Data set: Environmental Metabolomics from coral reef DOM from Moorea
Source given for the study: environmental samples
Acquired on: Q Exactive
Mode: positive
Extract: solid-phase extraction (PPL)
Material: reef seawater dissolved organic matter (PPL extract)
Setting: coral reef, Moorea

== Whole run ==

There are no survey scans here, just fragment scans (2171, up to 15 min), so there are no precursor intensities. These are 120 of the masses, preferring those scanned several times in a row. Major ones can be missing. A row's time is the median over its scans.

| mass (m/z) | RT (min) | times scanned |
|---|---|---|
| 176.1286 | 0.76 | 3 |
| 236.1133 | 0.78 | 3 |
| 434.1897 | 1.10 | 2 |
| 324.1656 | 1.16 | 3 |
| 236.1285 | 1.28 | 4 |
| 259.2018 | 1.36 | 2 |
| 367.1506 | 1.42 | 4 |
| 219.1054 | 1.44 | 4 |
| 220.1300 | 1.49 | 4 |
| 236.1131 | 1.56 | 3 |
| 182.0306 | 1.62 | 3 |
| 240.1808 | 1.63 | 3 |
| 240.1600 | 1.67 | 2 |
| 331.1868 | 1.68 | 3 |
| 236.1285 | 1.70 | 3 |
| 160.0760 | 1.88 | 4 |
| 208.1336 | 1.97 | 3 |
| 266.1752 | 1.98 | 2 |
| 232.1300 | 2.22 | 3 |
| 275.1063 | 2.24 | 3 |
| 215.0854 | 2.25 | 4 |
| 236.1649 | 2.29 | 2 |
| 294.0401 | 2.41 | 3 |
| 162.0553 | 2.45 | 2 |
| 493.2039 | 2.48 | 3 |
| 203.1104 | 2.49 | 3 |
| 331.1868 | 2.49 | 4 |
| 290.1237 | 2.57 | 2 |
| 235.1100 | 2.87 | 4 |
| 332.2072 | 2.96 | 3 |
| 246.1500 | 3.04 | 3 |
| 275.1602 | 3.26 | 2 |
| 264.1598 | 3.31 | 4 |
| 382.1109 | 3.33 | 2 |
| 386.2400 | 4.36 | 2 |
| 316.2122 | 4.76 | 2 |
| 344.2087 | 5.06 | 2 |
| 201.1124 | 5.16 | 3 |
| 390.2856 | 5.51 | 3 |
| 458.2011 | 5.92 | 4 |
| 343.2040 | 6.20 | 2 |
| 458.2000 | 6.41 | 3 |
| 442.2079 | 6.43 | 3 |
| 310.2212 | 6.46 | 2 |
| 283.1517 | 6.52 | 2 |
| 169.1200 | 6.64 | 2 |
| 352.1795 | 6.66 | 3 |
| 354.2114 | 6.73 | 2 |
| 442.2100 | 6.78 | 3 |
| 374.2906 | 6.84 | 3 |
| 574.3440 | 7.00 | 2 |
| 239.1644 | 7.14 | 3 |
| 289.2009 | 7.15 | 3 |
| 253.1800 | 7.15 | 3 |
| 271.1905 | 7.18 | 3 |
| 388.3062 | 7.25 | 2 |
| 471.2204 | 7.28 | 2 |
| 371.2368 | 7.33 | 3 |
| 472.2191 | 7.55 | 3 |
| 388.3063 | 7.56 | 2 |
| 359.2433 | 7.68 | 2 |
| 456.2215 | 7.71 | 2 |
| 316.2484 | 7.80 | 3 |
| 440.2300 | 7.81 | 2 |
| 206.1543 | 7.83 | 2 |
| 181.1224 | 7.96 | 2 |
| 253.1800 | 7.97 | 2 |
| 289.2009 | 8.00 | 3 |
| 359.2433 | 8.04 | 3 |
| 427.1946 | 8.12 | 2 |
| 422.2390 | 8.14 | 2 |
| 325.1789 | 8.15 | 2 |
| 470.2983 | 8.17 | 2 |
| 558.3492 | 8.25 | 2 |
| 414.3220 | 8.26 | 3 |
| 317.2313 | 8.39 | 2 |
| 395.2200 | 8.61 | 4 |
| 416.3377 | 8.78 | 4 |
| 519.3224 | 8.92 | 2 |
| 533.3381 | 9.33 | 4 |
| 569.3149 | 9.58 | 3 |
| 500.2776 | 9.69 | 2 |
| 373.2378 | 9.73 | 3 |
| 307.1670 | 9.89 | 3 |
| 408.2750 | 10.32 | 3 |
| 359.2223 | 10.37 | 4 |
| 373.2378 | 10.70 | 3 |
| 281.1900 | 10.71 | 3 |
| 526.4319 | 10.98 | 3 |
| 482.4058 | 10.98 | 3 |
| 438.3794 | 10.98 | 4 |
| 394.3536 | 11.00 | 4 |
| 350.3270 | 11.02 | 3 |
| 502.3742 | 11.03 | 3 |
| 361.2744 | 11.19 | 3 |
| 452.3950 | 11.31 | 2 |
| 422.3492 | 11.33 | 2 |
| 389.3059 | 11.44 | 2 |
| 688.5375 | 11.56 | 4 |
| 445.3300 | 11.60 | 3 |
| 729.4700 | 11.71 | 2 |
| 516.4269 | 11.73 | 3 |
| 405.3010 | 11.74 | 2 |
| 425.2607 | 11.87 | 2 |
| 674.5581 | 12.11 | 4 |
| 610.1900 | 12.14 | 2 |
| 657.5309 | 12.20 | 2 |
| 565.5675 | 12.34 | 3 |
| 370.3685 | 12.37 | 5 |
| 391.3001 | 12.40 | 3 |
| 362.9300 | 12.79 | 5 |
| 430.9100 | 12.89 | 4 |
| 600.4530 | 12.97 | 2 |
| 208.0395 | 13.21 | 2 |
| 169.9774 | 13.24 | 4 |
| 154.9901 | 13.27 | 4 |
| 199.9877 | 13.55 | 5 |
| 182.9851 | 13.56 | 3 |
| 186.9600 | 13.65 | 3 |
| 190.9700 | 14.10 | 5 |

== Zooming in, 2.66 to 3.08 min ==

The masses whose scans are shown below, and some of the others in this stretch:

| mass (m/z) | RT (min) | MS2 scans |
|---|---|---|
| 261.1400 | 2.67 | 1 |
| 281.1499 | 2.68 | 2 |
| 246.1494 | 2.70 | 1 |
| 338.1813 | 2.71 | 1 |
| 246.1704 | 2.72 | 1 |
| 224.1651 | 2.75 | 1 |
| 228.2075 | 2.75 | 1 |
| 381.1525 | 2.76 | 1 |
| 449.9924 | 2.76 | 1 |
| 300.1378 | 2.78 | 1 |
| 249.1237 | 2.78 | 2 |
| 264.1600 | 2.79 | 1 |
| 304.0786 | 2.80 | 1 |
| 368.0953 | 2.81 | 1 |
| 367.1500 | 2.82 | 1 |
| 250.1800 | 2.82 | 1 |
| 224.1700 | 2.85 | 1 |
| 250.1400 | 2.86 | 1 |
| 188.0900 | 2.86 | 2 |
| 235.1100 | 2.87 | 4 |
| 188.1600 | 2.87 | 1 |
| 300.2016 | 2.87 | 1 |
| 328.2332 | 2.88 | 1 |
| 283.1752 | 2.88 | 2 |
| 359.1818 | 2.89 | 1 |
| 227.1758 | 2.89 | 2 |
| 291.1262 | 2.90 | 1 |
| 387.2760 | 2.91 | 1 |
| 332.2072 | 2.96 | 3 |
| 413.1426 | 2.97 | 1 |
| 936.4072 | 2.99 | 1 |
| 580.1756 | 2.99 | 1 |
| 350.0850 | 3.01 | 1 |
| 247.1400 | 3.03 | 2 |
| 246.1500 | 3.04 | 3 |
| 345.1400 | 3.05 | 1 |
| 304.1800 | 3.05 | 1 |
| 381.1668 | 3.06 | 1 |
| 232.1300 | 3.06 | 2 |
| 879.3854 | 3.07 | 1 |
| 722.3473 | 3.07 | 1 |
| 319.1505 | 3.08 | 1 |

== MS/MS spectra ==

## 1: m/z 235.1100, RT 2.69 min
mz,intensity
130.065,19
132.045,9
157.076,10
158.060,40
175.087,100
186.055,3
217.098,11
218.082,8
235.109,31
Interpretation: Likely formula C12H14N2O3 ([M+H]+, ion C12H15N2O3+).
Peak assignments: m/z 130.065 C9H8N+ loss of C3H7NO3; m/z 132.045 C8H6NO+ loss of C4H9NO2; m/z 157.076 C10H9N2+ loss of C2H6O3; m/z 158.060 C10H8NO+ loss of C2H7NO2; m/z 175.087 C10H11N2O+ loss of C2H4O2; m/z 217.098 C12H13N2O2+ loss of H2O; m/z 218.082 C12H12NO3+ loss of NH3; m/z 235.109 precursor

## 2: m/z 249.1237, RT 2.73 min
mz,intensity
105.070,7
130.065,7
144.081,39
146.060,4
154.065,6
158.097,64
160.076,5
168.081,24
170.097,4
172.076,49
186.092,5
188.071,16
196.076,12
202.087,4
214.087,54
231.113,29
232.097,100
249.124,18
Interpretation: Ion formula C13H17N2O3+; adduct and structure open.
Structure candidates for C13H16N2O3 [M+H]+, most likely first: 0.20 2-amino-3-[2-(2-hydroxyethyl)-1H-indol-3-yl]propanoic acid, NC(Cc1c(CCO)[nH]c2ccccc12)C(=O)O; 0.80 not listed
Peak assignments: m/z 105.070 C8H9+ loss of C5H8N2O3; m/z 130.065 C9H8N+ loss of C4H9NO3; m/z 144.081 C10H10N+ loss of C3H7NO3; m/z 146.060 C9H8NO+ loss of C4H9NO2; m/z 154.065 C11H8N+; m/z 158.097 C11H12N+ loss of C2H5NO3; m/z 160.076 C10H10NO+ loss of C3H7NO2; m/z 168.081 C12H10N+; m/z 172.076 C11H10NO+ loss of C2H7NO2; m/z 186.092 C12H12NO+ loss of CH5NO2; m/z 188.071 C11H10NO2+ loss of C2H7NO; m/z 196.076 C13H10NO+ loss of 2 H2O + NH3; m/z 214.087 C13H12NO2+ loss of H2O + NH3; m/z 231.113 C13H15N2O2+ loss of H2O; m/z 232.097 C13H14NO3+ loss of NH3; m/z 249.124 precursor

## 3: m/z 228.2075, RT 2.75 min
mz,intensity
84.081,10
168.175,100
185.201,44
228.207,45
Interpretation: Likely formula C12H25N3O ([M+H]+, ion C12H26N3O+).
Peak assignments: m/z 84.081 C5H10N+ loss of C7H16N2O; m/z 168.175 C11H22N+ loss of CH4N2O; m/z 185.201 C11H25N2+ loss of HNCO; m/z 228.207 precursor

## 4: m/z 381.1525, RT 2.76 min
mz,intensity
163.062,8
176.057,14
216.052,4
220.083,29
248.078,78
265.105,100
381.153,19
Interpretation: Likely formula C15H20N6O6 ([M+H]+, ion C15H21N6O6+).
Peak assignments: m/z 163.062 C7H7N4O+; m/z 176.057 C7H6N5O+; m/z 220.083 C9H10N5O2+ loss of C6H11NO4; m/z 248.078 C10H10N5O3+ loss of C5H11NO3; m/z 265.105 C10H13N6O3+ loss of C5H8O3; m/z 381.153 precursor

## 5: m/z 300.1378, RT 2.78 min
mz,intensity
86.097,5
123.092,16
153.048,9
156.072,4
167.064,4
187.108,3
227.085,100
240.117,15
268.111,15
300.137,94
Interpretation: Losses from the precursor: CH4O to 268.111, C2H4O2 to 240.117. Ranked ion formulas (unconfirmed): C13H22N3O3S+ 0.85; C21H18NO+ 0.15. The first would be C13H21N3O3S as [M+H]+. If C13H22N3O3S+: assigned product ions: 268.111 C12H18N3O2S+, 240.117 C11H18N3OS+, 227.085 C10H15N2O2S+, 167.064 C8H11N2S+, 153.048 C7H9N2S+, 123.092 C7H11N2+, 86.097 C5H12N+.

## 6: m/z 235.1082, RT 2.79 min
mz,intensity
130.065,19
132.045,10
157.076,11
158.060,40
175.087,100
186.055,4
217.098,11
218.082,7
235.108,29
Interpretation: Likely formula C12H14N2O3 ([M+H]+, ion C12H15N2O3+).
Structure candidates for C12H14N2O3 [M+H]+, most likely first: 0.15 COC(=O)C(N)CC1C(=O)Nc2ccccc21 (in silico); 0.05 COC(=O)CC1c2ccccc2NC(=O)C1N; 0.05 COC(=O)C1CC2c3ccccc3NOC2N1; 0.05 COC(=O)C1CC2(O)c3ccccc3NC2N1; 0.70 not listed
Peak assignments: m/z 130.065 C9H8N+ loss of C3H7NO3; m/z 132.045 C8H6NO+ loss of C4H9NO2; m/z 157.076 C10H9N2+ loss of C2H6O3; m/z 158.060 C10H8NO+ loss of C2H7NO2; m/z 175.087 C10H11N2O+ loss of C2H4O2; m/z 186.055 C11H8NO2+; m/z 217.098 C12H13N2O2+ loss of H2O; m/z 218.082 C12H12NO3+ loss of NH3; m/z 235.108 precursor

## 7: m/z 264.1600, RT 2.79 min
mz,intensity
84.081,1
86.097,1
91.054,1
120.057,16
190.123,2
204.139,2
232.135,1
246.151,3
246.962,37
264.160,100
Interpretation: Best ion formula, uncertain: C15H22NO3+. A better scan would help confirm this.

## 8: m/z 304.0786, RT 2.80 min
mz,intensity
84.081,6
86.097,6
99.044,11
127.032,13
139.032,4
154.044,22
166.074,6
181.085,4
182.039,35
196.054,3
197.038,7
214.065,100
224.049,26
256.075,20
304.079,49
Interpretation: Losses from the precursor: CH4S to 256.075. Ranked ion formulas (unconfirmed): C11H18N3O3S2+ 0.51. The first would be C11H17N3O3S2 as [M+H]+. If C11H18N3O3S2+: fragments: 256.075 C10H14N3O3S+, 224.049 C9H10N3O2S+, 214.065 C8H12N3O2S+, 197.038 C8H9N2O2S+, 182.039 C7H8N3OS+, 154.044 C6H8N3S+, 139.032 C6H7N2S+, 127.032 C5H7N2S+, 99.044 C5H7O2+, 86.097 C5H12N+, 84.081 C5H10N+.

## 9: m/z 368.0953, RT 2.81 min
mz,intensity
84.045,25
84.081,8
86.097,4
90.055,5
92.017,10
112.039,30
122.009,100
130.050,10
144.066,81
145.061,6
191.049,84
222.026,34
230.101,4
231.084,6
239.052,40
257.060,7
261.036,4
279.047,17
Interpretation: Likely formula C12H21N3O6S2 ([M+H]+, ion C12H22N3O6S2+).
Peak assignments: m/z 84.045 C4H6NO+; m/z 84.081 C5H10N+; m/z 86.097 C5H12N+; m/z 90.055 C3H8NO2+; m/z 92.017 C2H6NOS+; m/z 112.039 C5H6NO2+; m/z 130.050 C5H8NO3+; m/z 144.066 C6H10NO3+; m/z 145.061 C5H9N2O3+; m/z 191.049 C6H11N2O3S+ loss of C6H11NO3S; m/z 222.026 C7H12NO3S2+ loss of C5H10N2O3; m/z 239.052 C7H15N2O3S2+ loss of C5H7NO3; m/z 257.060 C10H13N2O4S+; m/z 279.047 C9H15N2O4S2+ loss of C3H7NO2

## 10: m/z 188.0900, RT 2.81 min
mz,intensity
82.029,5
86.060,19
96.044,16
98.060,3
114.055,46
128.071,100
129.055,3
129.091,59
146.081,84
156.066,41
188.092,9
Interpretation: Likely formula C8H13NO4 ([M+H]+, ion C8H14NO4+).
Peak assignments: m/z 82.029 C4H4NO+ loss of C4H10O3; m/z 86.060 C4H8NO+ loss of C4H6O3; m/z 96.044 C5H6NO+ loss of C3H8O3; m/z 114.055 C5H8NO2+ loss of C3H6O2; m/z 128.071 C6H10NO2+ loss of C2H4O2; m/z 129.091 C7H13O2+ loss of CHNO2; m/z 146.081 C6H12NO3+ loss of C2H2O; m/z 156.066 C7H10NO3+ loss of CH4O; m/z 188.092 precursor

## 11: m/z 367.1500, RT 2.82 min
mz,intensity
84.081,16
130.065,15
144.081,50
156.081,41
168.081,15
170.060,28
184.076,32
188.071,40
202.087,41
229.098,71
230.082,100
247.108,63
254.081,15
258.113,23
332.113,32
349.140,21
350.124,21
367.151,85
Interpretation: Losses from the precursor: NH3 to 350.124, H2O to 349.140, H2O + NH3 to 332.113. Ranked ion formulas (unconfirmed): C17H23N2O7+ 0.91. The first would be C17H22N2O7 as [M+H]+. If C17H23N2O7+: assigned ions: 350.124 C17H20NO7+, 349.140 C17H21N2O6+, 332.113 C17H18NO6+, 258.113 C15H16NO3+, 254.081 C15H12NO3+, 247.108 C13H15N2O3+, 230.082 C13H12NO3+, 229.098 C13H13N2O2+, 202.087 C12H12NO2+, 188.071 C11H10NO2+, 184.076 C12H10NO+, 170.060 C11H8NO+, 168.081 C12H10N+, 156.081 C11H10N+, 144.081 C10H10N+, 130.065 C9H8N+, 84.081 C5H10N+.

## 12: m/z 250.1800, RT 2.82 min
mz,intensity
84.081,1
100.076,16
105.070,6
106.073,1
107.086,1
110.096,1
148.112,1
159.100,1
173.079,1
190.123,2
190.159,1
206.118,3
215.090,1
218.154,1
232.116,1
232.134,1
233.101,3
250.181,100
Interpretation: Likely formula C15H23NO2 ([M+H]+, ion C15H24NO2+).
Peak assignments: m/z 84.081 C5H10N+ loss of C10H14O2; m/z 100.076 C5H10NO+ loss of C10H14O; m/z 105.070 C8H9+ loss of C7H15NO2; m/z 107.086 C8H11+ loss of C7H13NO2; m/z 110.096 C7H12N+ loss of C8H12O2; m/z 148.112 C10H14N+ loss of C5H10O2; m/z 190.123 C12H16NO+ loss of C3H8O; m/z 190.159 C13H20N+ loss of C2H4O2; m/z 206.118 C12H16NO2+ loss of C3H8; m/z 218.154 C14H20NO+ loss of CH4O; m/z 250.181 precursor

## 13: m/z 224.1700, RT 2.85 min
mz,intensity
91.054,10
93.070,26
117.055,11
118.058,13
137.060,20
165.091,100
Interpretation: Unassigned.

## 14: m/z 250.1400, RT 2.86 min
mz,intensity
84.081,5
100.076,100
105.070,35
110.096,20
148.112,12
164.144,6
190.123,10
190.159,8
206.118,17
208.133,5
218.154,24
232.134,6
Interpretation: Low-mass fragments fit 164.144 C11H18N+, 110.096 C7H12N+, 100.076 C5H10NO+. Ranked ion formulas (unconfirmed): C9H20N3O5+ 0.21.

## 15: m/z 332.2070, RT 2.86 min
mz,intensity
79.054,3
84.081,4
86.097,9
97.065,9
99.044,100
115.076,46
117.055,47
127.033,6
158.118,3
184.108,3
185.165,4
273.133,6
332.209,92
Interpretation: Ion formula C16H30NO6+; adduct and structure open.
Peak assignments: m/z 86.097 C5H12N+; m/z 97.065 C6H9O+; m/z 99.044 C5H7O2+; m/z 115.076 C6H11O2+; m/z 117.055 C5H9O3+; m/z 273.133 C13H21O6+ loss of C3H9N; m/z 332.209 precursor

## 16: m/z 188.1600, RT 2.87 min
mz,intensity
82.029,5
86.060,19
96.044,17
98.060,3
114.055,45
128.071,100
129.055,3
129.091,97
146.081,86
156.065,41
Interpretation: No annotation.

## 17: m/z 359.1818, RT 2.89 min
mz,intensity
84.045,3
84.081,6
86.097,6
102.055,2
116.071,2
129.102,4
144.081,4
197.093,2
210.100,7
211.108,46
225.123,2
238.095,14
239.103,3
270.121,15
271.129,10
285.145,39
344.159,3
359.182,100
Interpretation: Likely formula C16H26N2O7 ([M+H]+, ion C16H27N2O7+). Likely class: Carboxylic acids and derivatives.
Peak assignments: m/z 84.045 C4H6NO+; m/z 84.081 C5H10N+; m/z 86.097 C5H12N+; m/z 116.071 C5H10NO2+; m/z 129.102 C6H13N2O+; m/z 144.081 C10H10N+; m/z 210.100 C10H14N2O3+•; m/z 211.108 C10H15N2O3+ loss of C6H12O4; m/z 225.123 C11H17N2O3+ loss of C5H10O4; m/z 238.095 C11H14N2O4+•; m/z 239.103 C11H15N2O4+ loss of C5H12O3; m/z 270.121 C12H18N2O5+•; m/z 271.129 C12H19N2O5+ loss of C4H8O2; m/z 285.145 C13H21N2O5+ loss of C3H6O2; m/z 359.182 precursor

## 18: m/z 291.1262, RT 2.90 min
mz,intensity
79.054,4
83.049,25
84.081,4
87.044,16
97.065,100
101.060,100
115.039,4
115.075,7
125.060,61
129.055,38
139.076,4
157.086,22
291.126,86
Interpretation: Low-mass fragments fit 157.086 C8H13O3+, 129.055 C6H9O3+, 125.060 C7H9O2+, 115.075 C6H11O2+, 101.060 C5H9O2+, 97.065 C6H9O+, 87.044 C4H7O2+, 83.049 C5H7O+. Ranked ion formulas (unconfirmed): C13H23O5S+ 0.21.

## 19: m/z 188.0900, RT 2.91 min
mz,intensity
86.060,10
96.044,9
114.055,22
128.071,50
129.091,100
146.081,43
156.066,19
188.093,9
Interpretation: Likely formula C8H13NO4 ([M+H]+, ion C8H14NO4+).
Peak assignments: m/z 86.060 C4H8NO+ loss of C4H6O3; m/z 96.044 C5H6NO+ loss of C3H8O3; m/z 114.055 C5H8NO2+ loss of C3H6O2; m/z 128.071 C6H10NO2+ loss of C2H4O2; m/z 129.091 C7H13O2+ loss of CHNO2; m/z 146.081 C6H12NO3+ loss of C2H2O; m/z 156.066 C7H10NO3+ loss of CH4O; m/z 188.093 precursor

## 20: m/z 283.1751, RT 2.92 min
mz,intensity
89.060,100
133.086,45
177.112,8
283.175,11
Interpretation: Putatively Hexaethylene glycol (C12H26O7, [M+H]+): C(COCCOCCOCCOCCO)OCCO Isomers are not excluded.
Peak assignments: m/z 89.060 C4H9O2+ (piece *CCOCCO); m/z 133.086 C6H13O3+ (piece *CCOCCOCCO); m/z 177.112 C8H17O4+ (piece *CCOCCOCCOCCO); m/z 283.175 precursor

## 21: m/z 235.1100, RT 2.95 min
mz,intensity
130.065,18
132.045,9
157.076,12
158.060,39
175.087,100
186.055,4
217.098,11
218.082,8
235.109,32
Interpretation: Likely formula C12H14N2O3 ([M+H]+, ion C12H15N2O3+).
Peak assignments: m/z 130.065 C9H8N+ loss of C3H7NO3; m/z 132.045 C8H6NO+ loss of C4H9NO2; m/z 157.076 C10H9N2+ loss of C2H6O3; m/z 158.060 C10H8NO+ loss of C2H7NO2; m/z 175.087 C10H11N2O+ loss of C2H4O2; m/z 217.098 C12H13N2O2+ loss of H2O; m/z 218.082 C12H12NO3+ loss of NH3; m/z 235.109 precursor

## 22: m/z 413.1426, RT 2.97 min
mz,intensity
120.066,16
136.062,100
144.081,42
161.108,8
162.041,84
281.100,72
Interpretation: [M+H]+ of C15H20N6O8, probably N6-Threonylcarbamoyladenosine, CC(O)C(NC(=O)Nc1ncnc2c1ncn2C1OC(CO)C(O)C1O)C(=O)O.
Structure candidates for C15H20N6O8 [M+H]+, most likely first: 0.75 N6-Threonylcarbamoyladenosine, CC(O)C(NC(=O)Nc1ncnc2c1ncn2C1OC(CO)C(O)C1O)C(=O)O; 0.25 not listed
Peak assignments: m/z 120.066 C4H10NO3+ (piece *NC(C(=O)O)C(C)O); m/z 136.062 C5H6N5+ protonated adenine; m/z 144.081 C10H10N+; m/z 161.108 C10H13N2+; m/z 162.041 C6H4N5O+; m/z 281.100 C10H13N6O4+ (piece *n1cnc2c(NC(=O)NC(C(=O)O)C(C)O)ncnc21)

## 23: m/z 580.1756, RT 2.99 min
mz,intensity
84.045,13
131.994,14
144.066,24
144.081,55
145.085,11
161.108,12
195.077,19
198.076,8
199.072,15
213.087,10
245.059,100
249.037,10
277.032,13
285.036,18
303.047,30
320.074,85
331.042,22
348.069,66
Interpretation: Low-mass fragments fit 161.108 C10H13N2+, 144.081 C10H10N+, 144.066 C6H10NO3+, 84.045 C4H6NO+. Ranked ion formulas (unconfirmed): C29H30N3O8S+ 0.36.

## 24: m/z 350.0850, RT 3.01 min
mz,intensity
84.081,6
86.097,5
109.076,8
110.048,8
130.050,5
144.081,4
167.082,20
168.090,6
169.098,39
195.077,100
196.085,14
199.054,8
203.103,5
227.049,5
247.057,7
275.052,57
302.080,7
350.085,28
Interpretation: Best ion formula, uncertain: C12H20N3O5S2+. This ion alone may not settle the call.
Peak assignments: m/z 84.081 C5H10N+; m/z 86.097 C5H12N+; m/z 109.076 C6H9N2+; m/z 130.050 C5H8NO3+; m/z 144.081 C10H10N+; m/z 167.082 C8H11N2O2+ loss of C4H9NO3S2; m/z 169.098 C8H13N2O2+ loss of C4H7NO3S2; m/z 195.077 C9H11N2O3+ loss of C3H9NO2S2; m/z 196.085 C9H12N2O3+•; m/z 199.054 C8H11N2O2S+ loss of C4H9NO3S; m/z 203.103 C8H15N2O4+ loss of C4H5NOS2; m/z 227.049 C9H11N2O3S+ loss of C3H9NO2S; m/z 247.057 C9H15N2O2S2+ loss of C3H5NO3; m/z 275.052 C10H15N2O3S2+ loss of C2H5NO2; m/z 302.080 C11H16N3O5S+ loss of CH4S; m/z 350.085 precursor

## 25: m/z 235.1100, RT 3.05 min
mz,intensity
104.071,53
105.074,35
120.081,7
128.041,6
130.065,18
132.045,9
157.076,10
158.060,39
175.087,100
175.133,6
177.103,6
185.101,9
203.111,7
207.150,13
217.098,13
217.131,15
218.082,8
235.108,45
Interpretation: Low-mass fragments fit 157.076 C10H9N2+, 104.071 C4H10NO2+.

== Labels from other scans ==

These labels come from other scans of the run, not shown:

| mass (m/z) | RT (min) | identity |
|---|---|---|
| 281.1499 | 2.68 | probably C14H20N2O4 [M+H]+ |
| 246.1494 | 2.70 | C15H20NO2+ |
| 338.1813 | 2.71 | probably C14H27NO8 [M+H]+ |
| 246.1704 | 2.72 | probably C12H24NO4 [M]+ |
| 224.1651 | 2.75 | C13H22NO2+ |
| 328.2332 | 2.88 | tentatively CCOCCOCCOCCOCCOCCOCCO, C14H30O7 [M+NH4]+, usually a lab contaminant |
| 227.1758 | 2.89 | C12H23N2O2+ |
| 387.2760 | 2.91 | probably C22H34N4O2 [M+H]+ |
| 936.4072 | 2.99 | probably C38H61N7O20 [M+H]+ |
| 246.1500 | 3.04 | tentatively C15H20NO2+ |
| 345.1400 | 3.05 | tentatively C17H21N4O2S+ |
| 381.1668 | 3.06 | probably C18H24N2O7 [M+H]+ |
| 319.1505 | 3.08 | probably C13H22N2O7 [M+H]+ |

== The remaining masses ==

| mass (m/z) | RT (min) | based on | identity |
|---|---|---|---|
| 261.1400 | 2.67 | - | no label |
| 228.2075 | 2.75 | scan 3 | probably C12H25N3O [M+H]+ |
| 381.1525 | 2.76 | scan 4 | probably C15H20N6O6 [M+H]+ |
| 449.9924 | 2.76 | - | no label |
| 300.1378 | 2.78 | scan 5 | no label |
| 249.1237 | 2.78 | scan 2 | C13H17N2O3+ |
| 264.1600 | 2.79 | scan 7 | tentatively C15H22NO3+ |
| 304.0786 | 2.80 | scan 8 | no label |
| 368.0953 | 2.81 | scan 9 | probably C12H21N3O6S2 [M+H]+ |
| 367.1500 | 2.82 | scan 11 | no label |
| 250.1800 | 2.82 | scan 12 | probably C15H23NO2 [M+H]+ |
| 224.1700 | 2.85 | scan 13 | no label |
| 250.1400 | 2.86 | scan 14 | no label |
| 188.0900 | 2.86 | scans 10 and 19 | probably C8H13NO4 [M+H]+ |
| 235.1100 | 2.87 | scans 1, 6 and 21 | probably C12H14N2O3 [M+H]+ |
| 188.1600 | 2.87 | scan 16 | no label |
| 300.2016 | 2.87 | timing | probably [M+NH4]+ of the molecule that gives 283.1752 (putatively Hexaethylene glycol), usually a lab contaminant |
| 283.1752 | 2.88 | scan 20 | putatively Hexaethylene glycol, C12H26O7 [M+H]+, usually a lab contaminant |
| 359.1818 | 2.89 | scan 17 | probably C16H26N2O7 [M+H]+ |
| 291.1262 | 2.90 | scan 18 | no label |
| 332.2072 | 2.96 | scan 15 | C16H30NO6+ |
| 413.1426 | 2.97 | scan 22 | likely N6-Threonylcarbamoyladenosine, C15H20N6O8 [M+H]+ |
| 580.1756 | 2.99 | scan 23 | no label |
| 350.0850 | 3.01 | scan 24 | tentatively C12H20N3O5S2+ |
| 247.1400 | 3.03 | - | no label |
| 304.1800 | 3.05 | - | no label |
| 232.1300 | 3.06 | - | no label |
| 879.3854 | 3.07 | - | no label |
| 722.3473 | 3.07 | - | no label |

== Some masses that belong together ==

- At 2.88 min, 2 masses probably come from one molecule, putatively Hexaethylene glycol (C12H26O7), usually a lab contaminant: 283.1752 [M+H]+ and 300.2016 [M+NH4]+.